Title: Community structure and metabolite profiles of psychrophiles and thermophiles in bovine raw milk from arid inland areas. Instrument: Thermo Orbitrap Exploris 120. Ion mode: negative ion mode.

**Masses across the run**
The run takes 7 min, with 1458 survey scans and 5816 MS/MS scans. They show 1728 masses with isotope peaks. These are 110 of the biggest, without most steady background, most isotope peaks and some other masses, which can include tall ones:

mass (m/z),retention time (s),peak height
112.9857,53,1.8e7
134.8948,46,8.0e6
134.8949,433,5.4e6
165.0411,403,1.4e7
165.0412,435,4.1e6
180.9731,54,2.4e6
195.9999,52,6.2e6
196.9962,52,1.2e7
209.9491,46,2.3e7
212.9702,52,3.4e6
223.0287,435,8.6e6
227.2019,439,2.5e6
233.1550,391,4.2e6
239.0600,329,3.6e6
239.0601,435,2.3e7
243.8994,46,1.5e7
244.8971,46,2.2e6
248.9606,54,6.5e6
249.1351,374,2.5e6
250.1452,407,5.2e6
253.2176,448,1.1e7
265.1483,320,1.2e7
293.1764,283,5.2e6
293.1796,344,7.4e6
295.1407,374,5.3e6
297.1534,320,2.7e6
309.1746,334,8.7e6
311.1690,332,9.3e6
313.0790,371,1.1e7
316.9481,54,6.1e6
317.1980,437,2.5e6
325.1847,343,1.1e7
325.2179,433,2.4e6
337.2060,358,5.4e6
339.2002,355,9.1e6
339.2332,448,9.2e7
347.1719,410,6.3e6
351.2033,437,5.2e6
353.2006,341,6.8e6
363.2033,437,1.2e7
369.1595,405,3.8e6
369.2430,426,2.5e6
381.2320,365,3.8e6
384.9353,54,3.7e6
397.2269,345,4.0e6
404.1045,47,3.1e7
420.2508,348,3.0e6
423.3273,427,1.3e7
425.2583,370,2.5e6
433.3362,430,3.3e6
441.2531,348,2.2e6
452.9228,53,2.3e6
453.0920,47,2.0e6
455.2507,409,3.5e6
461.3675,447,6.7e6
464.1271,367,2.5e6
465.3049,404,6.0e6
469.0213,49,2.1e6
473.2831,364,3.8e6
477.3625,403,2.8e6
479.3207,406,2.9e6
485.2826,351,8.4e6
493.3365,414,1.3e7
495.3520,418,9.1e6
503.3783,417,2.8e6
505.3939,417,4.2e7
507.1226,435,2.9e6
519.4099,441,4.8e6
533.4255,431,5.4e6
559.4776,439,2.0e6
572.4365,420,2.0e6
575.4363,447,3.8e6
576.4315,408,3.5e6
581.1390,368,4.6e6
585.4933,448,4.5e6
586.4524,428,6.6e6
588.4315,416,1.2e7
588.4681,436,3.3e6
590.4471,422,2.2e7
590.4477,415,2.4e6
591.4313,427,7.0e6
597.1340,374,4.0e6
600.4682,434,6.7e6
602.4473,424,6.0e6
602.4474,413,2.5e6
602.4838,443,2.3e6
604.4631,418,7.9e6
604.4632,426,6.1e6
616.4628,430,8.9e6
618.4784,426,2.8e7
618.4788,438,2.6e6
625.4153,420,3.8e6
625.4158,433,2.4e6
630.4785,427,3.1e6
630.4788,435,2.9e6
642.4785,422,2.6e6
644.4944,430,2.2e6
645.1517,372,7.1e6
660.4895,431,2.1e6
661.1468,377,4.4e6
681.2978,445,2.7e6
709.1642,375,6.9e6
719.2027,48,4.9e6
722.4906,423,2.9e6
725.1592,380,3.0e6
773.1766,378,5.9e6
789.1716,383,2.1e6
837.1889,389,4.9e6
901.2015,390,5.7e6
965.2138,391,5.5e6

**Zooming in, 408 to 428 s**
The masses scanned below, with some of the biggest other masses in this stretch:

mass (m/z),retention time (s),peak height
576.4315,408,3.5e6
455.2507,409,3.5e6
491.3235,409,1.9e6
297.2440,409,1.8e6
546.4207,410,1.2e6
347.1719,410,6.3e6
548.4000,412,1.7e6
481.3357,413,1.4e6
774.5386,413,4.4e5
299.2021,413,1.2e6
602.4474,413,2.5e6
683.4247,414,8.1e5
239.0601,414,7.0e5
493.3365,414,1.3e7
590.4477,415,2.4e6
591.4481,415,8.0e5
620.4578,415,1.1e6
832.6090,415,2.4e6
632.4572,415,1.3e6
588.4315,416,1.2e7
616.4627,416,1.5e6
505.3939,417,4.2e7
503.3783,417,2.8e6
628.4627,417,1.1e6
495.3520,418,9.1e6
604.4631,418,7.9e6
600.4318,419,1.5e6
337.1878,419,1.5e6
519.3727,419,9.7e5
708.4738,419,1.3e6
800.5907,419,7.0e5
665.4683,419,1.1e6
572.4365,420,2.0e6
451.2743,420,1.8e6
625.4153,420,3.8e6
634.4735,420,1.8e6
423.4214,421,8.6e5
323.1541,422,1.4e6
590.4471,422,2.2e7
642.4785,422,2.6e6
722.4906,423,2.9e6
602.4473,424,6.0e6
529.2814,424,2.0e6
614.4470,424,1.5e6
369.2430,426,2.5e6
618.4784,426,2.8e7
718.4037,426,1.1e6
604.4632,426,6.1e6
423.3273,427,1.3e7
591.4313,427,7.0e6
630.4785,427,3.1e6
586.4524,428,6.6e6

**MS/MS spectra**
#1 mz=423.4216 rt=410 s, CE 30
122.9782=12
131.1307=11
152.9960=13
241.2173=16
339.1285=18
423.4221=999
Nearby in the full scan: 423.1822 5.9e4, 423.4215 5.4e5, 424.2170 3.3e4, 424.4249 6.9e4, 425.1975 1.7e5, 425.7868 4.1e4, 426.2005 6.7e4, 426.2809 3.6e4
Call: Tentative composition C28H55O2-.

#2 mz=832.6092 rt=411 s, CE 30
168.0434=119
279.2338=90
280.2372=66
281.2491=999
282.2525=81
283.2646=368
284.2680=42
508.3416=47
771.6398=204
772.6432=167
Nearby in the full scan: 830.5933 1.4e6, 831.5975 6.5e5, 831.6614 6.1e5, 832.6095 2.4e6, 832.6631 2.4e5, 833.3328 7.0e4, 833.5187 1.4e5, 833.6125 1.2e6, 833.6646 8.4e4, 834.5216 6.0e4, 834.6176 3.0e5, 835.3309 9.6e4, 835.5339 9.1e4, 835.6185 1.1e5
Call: Lipid PC 36:1 (C44H86NO8P, [M+HCOO]-); chains and positions are not fixed.
Peak assignments:
- m/z 168.0434 C4H11NO4P-
- m/z 279.2338 C18H31O2-
- m/z 281.2491 C18H33O2-
- m/z 283.2646 C18H35O2-
- m/z 508.3416 C25H51NO7P-

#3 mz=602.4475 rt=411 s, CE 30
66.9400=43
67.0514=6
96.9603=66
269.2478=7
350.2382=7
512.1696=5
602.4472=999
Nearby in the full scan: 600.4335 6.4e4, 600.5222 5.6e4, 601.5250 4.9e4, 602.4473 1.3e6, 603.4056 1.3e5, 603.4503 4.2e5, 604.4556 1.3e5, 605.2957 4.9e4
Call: Tentative composition C33H64NO6S-.
Peak assignments:
- m/z 96.9603 HO4S-
- m/z 350.2382 C17H36NO4S-
- m/z 602.4472 C33H64NO6S- precursor
Possible structures for C33H65NO6S [M-H]- (probability):
- CCCCCCCCCCCC=CC(O)C(CS(=O)(=O)O)NC(=O)C(O)CCCCCCCCCCCCCCC 0.12
- CCCCCCCCCCCCCCCCC=CC(O)C(CS(=O)(=O)O)NC(=O)C(O)CCCCCCCCCC 0.03
- CCCCCCCCCCC=CC(O)C(CS(=O)(=O)O)NC(=O)C(O)CCCCCCCCCCCCCCCC 0.03
- not listed 0.82

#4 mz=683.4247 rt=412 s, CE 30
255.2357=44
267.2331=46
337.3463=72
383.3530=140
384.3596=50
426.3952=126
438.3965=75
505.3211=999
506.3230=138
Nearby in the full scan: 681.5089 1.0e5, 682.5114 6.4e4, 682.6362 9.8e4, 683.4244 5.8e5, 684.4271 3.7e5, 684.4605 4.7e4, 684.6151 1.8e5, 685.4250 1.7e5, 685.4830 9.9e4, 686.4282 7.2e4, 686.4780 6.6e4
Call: Formula candidates: C34H59N4O10- 0.09. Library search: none.

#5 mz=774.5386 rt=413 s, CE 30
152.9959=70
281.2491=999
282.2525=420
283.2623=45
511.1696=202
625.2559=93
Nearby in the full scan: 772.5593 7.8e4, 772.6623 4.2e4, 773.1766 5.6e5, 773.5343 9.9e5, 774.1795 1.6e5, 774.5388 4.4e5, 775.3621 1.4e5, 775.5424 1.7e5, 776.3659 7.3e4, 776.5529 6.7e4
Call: Composition C42H78O10P-; not identified further. The selected precursor is its M+1 isotope peak.

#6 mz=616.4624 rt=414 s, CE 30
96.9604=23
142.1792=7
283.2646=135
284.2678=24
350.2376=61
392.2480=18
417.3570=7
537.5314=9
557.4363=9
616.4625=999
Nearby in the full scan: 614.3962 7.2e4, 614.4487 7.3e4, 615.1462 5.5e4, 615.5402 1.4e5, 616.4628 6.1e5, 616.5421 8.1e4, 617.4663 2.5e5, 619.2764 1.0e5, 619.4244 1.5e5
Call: Ion C34H66NO6S-, likely [M-H]- of C34H67NO6S; structure open.
Peak assignments:
- m/z 96.9604 HO4S-
- m/z 283.2646 C18H35O2-
- m/z 350.2376 C17H36NO4S-
- m/z 392.2480 C19H38NO5S-
- m/z 616.4625 C34H66NO6S- precursor
Possible structures for C34H67NO6S [M-H]- (probability):
- Flavocristamide A, CC(C)CCCCCCCCCC=CC(O)C(CS(=O)(=O)O)NC(=O)CC(O)CCCCCCCCCCCC(C)C 0.49
- CCCCCCCCCCCCC=CC(O)C(CS(=O)(=O)O)NC(=O)C(O)CCCCCCCCCCCCCCC 0.08
- not listed 0.43

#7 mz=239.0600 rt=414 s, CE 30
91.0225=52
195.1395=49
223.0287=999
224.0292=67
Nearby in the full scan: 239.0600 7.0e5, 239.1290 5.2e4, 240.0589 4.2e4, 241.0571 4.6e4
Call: Formula candidates: C8H15O6S- 0.45; C11H12ClN2O2- 0.14. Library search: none.

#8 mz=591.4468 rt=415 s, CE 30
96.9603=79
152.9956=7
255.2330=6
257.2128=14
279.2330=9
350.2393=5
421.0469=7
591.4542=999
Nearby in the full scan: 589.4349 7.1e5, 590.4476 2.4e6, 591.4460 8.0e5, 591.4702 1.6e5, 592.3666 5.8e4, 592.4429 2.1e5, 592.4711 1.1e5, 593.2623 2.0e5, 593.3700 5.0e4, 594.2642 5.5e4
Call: Formula candidates: C36H63O4S- 0.84. Top candidate: [M-H]- of C36H64O4S. Assuming C36H63O4S-: assigned product ions: 279.2330 C18H31O2-, 257.2128 C15H29O3-, 255.2330 C16H31O2-, 96.9603 HO4S-. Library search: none.

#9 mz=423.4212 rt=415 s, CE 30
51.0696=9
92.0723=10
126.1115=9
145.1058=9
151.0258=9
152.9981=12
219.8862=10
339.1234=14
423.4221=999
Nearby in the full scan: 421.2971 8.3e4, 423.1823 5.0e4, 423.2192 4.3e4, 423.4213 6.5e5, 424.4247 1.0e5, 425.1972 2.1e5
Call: Tentative composition C28H55O2-.

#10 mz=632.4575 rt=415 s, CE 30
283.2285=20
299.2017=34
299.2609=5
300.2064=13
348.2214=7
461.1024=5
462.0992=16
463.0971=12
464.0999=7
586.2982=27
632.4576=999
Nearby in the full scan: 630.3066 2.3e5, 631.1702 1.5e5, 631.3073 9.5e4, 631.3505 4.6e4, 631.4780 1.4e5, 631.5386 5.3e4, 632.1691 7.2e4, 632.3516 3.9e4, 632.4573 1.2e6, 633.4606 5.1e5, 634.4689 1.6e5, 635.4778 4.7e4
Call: Tentative composition C34H66NO7S-. Another ion of the same compound would help confirm this.

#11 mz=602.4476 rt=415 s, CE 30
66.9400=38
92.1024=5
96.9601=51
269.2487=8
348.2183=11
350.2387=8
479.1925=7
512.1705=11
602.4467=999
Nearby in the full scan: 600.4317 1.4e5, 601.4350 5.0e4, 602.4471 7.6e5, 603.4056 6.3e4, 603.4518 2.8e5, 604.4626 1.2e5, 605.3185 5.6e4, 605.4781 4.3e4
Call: Tentative composition C33H64NO6S-.

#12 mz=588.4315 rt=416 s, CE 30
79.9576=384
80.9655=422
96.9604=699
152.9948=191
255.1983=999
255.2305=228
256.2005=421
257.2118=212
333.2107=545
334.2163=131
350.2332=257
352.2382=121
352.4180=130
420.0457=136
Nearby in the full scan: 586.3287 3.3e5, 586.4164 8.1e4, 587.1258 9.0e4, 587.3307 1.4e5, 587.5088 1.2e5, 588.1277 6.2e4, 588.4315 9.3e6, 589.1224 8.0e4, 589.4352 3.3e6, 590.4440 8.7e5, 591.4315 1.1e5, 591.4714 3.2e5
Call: Tentatively CC(C)CCCCCCCCCCCC(O)C(CS(=O)(=O)O)NC(=O)C(=O)CCCCCCCCCCC(C)C or a related isomer (C32H63NO6S, [M-H]-). Likely class: Fatty Acyls.
Peak assignments:
- m/z 80.9655 HO3S-
- m/z 96.9604 HO4S-
- m/z 255.1983 C15H27O3-
- m/z 257.2118 C15H29O3-
- m/z 333.2107 C17H33O4S-

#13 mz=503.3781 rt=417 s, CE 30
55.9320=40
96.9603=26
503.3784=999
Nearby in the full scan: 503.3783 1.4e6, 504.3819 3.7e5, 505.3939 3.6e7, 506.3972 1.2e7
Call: Tentative composition C31H51O5-. A better scan would help confirm this.

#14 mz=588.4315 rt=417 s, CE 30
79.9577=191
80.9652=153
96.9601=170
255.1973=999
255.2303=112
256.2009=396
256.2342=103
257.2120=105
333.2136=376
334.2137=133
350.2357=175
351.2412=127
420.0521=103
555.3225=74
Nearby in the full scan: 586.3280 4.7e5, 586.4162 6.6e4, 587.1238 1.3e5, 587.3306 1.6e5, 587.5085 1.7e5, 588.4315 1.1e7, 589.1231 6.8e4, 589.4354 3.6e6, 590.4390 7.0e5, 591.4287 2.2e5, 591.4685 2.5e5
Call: Tentatively CC(C)CCCCCCCCCCCC(O)C(CS(=O)(=O)O)NC(=O)C(=O)CCCCCCCCCCC(C)C or a related isomer (C32H63NO6S, [M-H]-).
Peak assignments:
- m/z 80.9652 HO3S-
- m/z 96.9601 HO4S-
- m/z 255.1973 C15H27O3-
- m/z 257.2120 C15H29O3-

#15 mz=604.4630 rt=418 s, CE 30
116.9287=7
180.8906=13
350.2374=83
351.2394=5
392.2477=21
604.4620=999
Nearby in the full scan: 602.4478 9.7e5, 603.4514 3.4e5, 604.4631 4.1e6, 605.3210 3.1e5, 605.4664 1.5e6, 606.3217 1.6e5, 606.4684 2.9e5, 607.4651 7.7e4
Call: Ion C33H66NO6S-, likely [M-H]- of C33H67NO6S; structure open. Likely class: Fatty Acyls.
Peak assignments:
- m/z 350.2374 C17H36NO4S-
- m/z 392.2477 C19H38NO5S-
- m/z 604.4620 C33H66NO6S- precursor

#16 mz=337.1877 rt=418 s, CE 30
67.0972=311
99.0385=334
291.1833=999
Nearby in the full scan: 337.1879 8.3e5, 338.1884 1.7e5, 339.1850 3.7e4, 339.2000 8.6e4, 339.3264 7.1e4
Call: Tentative composition C15H29O8-.
Peak assignments:
- m/z 291.1833 C14H27O6-

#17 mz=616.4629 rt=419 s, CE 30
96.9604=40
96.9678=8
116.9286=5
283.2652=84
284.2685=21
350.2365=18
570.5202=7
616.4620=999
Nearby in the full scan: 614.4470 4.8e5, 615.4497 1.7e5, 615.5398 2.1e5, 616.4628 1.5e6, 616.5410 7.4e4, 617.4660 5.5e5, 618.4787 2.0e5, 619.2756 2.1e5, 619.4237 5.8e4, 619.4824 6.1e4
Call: Tentative composition C34H66NO6S-.
Peak assignments:
- m/z 96.9604 HO4S-
- m/z 283.2652 C18H35O2-
- m/z 350.2365 C17H36NO4S-
- m/z 616.4620 C34H66NO6S- precursor
Possible structures for C34H67NO6S [M-H]- (probability):
- CCCCCCCCCCCCCC=CC(O)C(COS(=O)(=O)O)NC(=O)CCCCCCCCCCCCCCC 0.11
- CCCCCCCCCCCCCC=CC(O)C(CS(=O)(=O)O)NC(=O)C(O)CCCCCCCCCCCCCC 0.05
- CC(C)CCCCCCCC=CCCC(O)CC(=O)NC(CS(=O)(=O)O)C(O)CCCCCCCCCCCC(C)C 0.04
- CCCCCCCC=CCCCCCCC(O)C(=O)NC(CS(=O)(=O)O)C(O)CCCCCCCCCCCCCC (in silico) 0.04
- not listed 0.76

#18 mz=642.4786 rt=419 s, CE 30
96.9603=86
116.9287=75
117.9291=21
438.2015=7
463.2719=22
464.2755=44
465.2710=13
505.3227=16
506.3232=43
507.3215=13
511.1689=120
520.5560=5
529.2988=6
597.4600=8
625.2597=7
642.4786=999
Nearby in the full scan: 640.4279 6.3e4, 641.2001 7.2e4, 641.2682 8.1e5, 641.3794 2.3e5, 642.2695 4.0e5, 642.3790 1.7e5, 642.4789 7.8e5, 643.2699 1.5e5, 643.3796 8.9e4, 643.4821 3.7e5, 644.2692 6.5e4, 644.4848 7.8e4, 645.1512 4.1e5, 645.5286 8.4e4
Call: Tentative composition C36H68NO6S-.

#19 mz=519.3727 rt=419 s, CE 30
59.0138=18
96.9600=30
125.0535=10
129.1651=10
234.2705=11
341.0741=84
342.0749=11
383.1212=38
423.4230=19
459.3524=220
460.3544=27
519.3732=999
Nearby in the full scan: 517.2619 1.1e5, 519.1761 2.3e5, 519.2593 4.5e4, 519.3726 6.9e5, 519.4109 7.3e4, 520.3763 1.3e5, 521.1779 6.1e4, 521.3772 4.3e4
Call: Mass differences fit C2H4O2 to 459.3524. No formula scored well. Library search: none.

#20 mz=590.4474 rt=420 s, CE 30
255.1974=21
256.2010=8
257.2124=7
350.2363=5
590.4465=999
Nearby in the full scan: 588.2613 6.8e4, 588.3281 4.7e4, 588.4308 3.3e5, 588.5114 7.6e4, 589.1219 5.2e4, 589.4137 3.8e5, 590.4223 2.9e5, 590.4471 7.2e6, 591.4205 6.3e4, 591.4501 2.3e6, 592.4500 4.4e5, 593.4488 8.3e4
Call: Composition C32H64NO6S-; not identified further. A better scan would help confirm this.
Peak assignments:
- m/z 255.1974 C15H27O3-
- m/z 257.2124 C15H29O3-
- m/z 350.2363 C17H36NO4S-
- m/z 590.4465 C32H64NO6S- precursor
Possible structures for C32H65NO6S [M-H]- (probability):
- CC(C)CCCCCCCCCCCC(O)C(CS(=O)(=O)O)NC(=O)C(O)CCCCCCCCCCC(C)C 0.30
- CCCCCCCCCCCCCCC(O)C(CS(=O)(=O)O)NC(=O)C(O)CCCCCCCCCCCCC 0.15
- not listed 0.55

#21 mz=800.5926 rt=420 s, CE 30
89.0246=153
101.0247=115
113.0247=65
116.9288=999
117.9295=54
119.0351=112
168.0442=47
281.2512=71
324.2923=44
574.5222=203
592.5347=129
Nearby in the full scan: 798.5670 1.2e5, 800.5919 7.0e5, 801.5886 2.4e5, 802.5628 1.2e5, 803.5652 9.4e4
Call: Tentative composition C44H82NO11-. Much of the strong signal is not assigned to this ion.

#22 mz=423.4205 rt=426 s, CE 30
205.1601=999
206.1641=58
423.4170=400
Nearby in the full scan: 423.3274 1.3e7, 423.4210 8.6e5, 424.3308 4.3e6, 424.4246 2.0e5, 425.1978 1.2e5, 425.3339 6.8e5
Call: Tentative composition C28H55O2-. A better scan would help confirm this. The spectrum may be mixed.

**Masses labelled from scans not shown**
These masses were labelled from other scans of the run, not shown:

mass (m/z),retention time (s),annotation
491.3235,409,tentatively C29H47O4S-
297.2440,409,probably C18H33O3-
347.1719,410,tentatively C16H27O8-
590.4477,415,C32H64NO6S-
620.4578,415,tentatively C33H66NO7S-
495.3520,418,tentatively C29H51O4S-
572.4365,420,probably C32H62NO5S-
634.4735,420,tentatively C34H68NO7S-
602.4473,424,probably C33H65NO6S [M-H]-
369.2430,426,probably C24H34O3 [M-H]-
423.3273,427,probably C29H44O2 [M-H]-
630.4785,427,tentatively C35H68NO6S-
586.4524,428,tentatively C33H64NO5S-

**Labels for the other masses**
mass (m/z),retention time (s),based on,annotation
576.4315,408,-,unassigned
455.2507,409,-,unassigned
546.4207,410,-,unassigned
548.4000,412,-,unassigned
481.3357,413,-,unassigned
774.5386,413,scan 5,perhaps an isotope peak of C42H78O10P-
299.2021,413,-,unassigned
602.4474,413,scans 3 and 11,tentatively C33H64NO6S-
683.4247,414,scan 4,unassigned
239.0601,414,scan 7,unassigned
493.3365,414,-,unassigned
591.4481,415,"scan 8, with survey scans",probably an isotope peak of 590.4477
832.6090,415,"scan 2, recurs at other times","PC 36:1, C44H86NO8P [M+HCOO]- (perhaps background, or a peak's tail)"
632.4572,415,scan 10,tentatively C34H66NO7S-
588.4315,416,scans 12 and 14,"tentatively CC(C)CCCCCCCCCCCC(O)C(CS(=O)(=O)O)NC(=O)C(=O)CCCCCCCCCCC(C)C or an isomer, C32H63NO6S [M-H]-"
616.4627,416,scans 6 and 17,probably C34H67NO6S [M-H]-
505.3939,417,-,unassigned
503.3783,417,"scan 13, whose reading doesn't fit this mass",unassigned
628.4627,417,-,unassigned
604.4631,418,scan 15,probably C33H67NO6S [M-H]-
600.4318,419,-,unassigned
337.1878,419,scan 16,tentatively C15H29O8-
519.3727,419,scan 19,unassigned
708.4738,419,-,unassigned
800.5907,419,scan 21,tentatively C44H82NO11- (the spectrum may be mixed)
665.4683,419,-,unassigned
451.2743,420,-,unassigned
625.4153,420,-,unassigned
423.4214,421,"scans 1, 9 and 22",tentatively C28H55O2-
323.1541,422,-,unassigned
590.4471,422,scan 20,probably C32H64NO6S-
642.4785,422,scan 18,tentatively C36H68NO6S-
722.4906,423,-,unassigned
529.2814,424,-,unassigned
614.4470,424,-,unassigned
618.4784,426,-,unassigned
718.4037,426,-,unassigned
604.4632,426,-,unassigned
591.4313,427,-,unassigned